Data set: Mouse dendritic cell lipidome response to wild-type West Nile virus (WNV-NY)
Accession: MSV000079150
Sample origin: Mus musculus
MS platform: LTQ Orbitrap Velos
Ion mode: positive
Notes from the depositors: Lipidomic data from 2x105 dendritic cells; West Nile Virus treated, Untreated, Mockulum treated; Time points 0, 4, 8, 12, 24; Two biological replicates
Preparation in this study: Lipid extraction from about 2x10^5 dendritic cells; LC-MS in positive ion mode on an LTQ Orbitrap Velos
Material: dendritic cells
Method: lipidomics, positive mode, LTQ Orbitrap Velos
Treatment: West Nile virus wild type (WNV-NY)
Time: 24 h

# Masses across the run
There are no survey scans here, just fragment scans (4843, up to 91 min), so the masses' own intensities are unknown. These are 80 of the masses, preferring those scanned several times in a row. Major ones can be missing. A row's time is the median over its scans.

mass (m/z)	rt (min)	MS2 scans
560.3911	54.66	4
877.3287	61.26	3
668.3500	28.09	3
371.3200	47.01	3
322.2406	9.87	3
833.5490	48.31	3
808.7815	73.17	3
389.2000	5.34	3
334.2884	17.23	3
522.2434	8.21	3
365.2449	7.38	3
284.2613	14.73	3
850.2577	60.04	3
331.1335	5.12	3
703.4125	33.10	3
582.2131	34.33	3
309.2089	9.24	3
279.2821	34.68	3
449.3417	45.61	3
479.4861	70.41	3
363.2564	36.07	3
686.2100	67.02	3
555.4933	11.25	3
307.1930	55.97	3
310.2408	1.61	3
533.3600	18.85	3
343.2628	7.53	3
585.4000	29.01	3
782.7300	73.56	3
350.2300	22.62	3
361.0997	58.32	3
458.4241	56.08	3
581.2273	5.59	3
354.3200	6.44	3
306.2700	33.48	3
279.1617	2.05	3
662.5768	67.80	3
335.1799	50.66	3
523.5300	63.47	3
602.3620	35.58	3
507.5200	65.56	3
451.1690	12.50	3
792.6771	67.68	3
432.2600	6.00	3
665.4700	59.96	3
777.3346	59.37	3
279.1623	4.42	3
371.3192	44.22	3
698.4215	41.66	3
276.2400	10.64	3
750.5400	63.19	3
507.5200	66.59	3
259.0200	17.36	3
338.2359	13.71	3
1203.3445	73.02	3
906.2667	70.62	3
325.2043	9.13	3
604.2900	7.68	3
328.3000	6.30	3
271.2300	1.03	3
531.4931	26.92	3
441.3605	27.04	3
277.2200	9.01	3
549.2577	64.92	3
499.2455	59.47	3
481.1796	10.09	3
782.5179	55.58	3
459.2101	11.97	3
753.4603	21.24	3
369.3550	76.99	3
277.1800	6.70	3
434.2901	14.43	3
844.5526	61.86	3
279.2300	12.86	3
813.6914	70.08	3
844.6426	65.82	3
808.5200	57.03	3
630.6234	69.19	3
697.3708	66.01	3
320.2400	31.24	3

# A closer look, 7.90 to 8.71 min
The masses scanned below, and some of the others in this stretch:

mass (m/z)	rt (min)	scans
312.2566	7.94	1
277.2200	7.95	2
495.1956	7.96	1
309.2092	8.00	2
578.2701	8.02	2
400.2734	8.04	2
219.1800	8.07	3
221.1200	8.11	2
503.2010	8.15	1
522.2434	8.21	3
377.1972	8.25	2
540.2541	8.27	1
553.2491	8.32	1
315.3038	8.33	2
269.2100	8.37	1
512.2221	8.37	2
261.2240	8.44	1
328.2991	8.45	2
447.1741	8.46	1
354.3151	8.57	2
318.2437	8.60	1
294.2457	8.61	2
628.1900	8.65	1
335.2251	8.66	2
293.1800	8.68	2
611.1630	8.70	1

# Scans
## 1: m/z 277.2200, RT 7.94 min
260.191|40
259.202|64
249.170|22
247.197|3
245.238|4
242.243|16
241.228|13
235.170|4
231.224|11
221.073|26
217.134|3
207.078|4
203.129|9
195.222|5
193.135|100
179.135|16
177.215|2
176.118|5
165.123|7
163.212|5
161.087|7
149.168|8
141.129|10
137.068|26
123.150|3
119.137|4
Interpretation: Best ion formula, uncertain: C18H29O2+. This scan alone may not settle the call. Some main peaks are unassigned, so the spectrum may be mixed.

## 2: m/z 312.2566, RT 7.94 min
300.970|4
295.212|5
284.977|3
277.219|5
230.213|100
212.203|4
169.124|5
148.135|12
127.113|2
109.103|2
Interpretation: Best ion formula, uncertain: C18H34NO3+.
Fragment ions:
m/z 148.135 C7H18NO2+
m/z 169.124 C10H17O2+
m/z 212.203 C13H26NO+
m/z 230.213 C13H28NO2+ loss of C5H6O
m/z 277.219 C18H29O2+ loss of H2O + NH3

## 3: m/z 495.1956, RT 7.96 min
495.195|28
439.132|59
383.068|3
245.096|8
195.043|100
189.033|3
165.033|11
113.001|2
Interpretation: Precursor loses C4H8 to 439.132. Candidate ion formulas, none certain: C26H33NaO6P+, score 0.13. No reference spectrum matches.

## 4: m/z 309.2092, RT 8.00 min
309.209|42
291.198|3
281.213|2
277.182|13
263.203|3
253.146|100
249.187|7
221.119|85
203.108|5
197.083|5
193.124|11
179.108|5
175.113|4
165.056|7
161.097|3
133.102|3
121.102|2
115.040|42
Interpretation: The ion is C18H29O4+.
Fragment ions:
m/z 115.040 C5H7O3+
m/z 165.056 C9H9O3+
m/z 179.108 C11H15O2+
m/z 193.124 C12H17O2+
m/z 197.083 C10H13O4+
m/z 221.119 C13H17O3+ loss of C5H12O
m/z 249.187 C16H25O2+ loss of C2H4O2
m/z 253.146 C14H21O4+ loss of C4H8
m/z 277.182 C17H25O3+ loss of CH4O
m/z 309.209 C18H29O4+ precursor

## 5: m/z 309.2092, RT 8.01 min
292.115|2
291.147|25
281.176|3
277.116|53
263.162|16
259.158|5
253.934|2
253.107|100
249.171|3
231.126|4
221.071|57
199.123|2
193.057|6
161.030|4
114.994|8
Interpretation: The ion is C18H29O4+. This scan alone may not settle the call. Some main peaks are unassigned, so the spectrum may be mixed.

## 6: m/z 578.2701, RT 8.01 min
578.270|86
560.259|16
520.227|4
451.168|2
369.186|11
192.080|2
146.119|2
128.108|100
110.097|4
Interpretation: Precursor loses H2O to 560.259. Candidate ion formulas, none certain: C35H36N3O5+, score 0.63. The first would be C35H35N3O5 as [M+H]+. If C35H36N3O5+: peaks explained: 560.259 C35H34N3O4+, 520.227 C32H30N3O4+, 128.108 C7H14NO+. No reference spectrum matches.

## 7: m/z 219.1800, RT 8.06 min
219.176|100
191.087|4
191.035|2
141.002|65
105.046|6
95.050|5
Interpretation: No formula scored well. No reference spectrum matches.

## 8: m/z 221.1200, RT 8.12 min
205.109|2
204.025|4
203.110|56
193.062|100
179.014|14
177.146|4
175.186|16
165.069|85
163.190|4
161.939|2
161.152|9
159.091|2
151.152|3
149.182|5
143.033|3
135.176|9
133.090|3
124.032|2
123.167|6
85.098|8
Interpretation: Best ion formula, uncertain: C13H17O3+. This scan alone may not settle the call.

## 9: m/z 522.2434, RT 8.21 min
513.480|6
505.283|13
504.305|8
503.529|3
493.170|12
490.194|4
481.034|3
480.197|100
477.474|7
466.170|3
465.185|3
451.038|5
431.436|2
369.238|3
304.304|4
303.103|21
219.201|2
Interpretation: Best ion formula, uncertain: C32H32N3O4+.
Fragment ions:
m/z 303.103 C20H15O3+
m/z 480.197 C29H26N3O4+ loss of C3H6

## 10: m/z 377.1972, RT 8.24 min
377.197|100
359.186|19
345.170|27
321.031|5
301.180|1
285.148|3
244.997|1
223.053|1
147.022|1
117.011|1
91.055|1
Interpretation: Best ion formula, uncertain: C19H30NaO6+.
Fragment ions:
m/z 285.148 C16H22NaO3+ loss of C3H8O3
m/z 301.180 C17H26NaO3+ loss of C2H4O3
m/z 345.170 C18H26NaO5+ loss of CH4O
m/z 359.186 C19H28NaO5+ loss of H2O
m/z 377.197 C19H30NaO6+ precursor

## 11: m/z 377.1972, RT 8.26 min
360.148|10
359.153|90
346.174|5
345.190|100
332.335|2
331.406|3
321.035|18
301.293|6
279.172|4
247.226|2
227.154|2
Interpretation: Best ion formula, uncertain: C19H30NaO6+. This scan alone may not settle the call. Some main peaks are unassigned, so the spectrum may be mixed.

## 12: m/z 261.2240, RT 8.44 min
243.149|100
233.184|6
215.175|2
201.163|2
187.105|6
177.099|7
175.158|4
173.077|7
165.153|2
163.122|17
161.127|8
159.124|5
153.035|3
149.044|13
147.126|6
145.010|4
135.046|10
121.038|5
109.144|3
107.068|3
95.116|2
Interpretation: Best ion formula, uncertain: C18H29O+. This scan alone may not settle the call. Some main peaks are unassigned, so the spectrum may be mixed.

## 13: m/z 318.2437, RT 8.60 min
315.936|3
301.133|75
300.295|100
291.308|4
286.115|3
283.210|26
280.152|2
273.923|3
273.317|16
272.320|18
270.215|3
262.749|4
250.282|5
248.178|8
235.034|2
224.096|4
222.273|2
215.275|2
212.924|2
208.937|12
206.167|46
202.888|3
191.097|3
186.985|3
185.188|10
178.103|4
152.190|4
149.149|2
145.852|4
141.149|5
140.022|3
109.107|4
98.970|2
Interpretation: The ion is C18H33NNaO2+. Another ion of the same compound would help confirm this.

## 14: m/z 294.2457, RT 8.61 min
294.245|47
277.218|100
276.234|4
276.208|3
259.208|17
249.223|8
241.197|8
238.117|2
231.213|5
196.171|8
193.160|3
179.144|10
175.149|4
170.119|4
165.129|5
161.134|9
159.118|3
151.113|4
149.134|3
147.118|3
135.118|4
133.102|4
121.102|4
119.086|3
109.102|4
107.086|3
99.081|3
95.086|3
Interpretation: The ion is C18H32NO2+.
Fragment ions:
m/z 135.118 C10H15+
m/z 151.113 C10H15O+
m/z 161.134 C12H17+
m/z 165.129 C11H17O+
m/z 175.149 C13H19+
m/z 179.144 C12H19O+
m/z 196.171 C12H22NO+ loss of C6H10O
m/z 231.213 C17H27+ loss of CH5NO2
m/z 241.197 C18H25+ loss of 2 H2O + NH3
m/z 249.223 C17H29O+ loss of CH3NO
m/z 259.208 C18H27O+ loss of H2O + NH3
m/z 276.234 C18H30NO+ loss of H2O
m/z 277.218 C18H29O2+ loss of NH3
m/z 294.245 C18H32NO2+ precursor

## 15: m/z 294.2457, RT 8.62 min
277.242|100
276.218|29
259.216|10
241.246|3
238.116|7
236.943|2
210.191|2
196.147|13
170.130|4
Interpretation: The ion is C18H32NO2+. This scan alone may not settle the call.
Fragment ions:
m/z 277.242 C18H31NO+•

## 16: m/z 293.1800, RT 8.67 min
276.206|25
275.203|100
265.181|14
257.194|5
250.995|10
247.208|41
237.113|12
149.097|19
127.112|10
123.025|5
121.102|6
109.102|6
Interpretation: Small ions: 121.102 C9H13+, 109.102 C8H13+. No formula scored well. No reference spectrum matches.

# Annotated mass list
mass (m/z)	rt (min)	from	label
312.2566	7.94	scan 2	tentatively C18H34NO3+
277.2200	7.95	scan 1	tentatively C18H29O2+ (the spectrum may be mixed)
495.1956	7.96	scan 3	unknown
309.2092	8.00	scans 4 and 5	C18H29O4+
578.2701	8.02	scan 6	unknown
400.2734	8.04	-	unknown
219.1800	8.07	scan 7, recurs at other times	unknown (perhaps background, or a peak's tail)
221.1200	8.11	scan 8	tentatively C13H17O3+
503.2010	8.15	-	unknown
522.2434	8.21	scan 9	tentatively C32H32N3O4+
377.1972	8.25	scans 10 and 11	tentatively C19H30NaO6+
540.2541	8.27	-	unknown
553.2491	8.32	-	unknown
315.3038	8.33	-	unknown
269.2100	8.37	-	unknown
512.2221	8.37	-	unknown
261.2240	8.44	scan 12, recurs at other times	tentatively C18H29O+ (the spectrum may be mixed) (perhaps background, or a peak's tail)
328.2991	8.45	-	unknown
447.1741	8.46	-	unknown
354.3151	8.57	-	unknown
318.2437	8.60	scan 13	probably C18H33NNaO2+
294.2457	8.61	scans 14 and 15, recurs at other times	C18H32NO2+ (perhaps background, or a peak's tail)
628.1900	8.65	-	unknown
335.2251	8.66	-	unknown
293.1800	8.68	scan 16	unknown
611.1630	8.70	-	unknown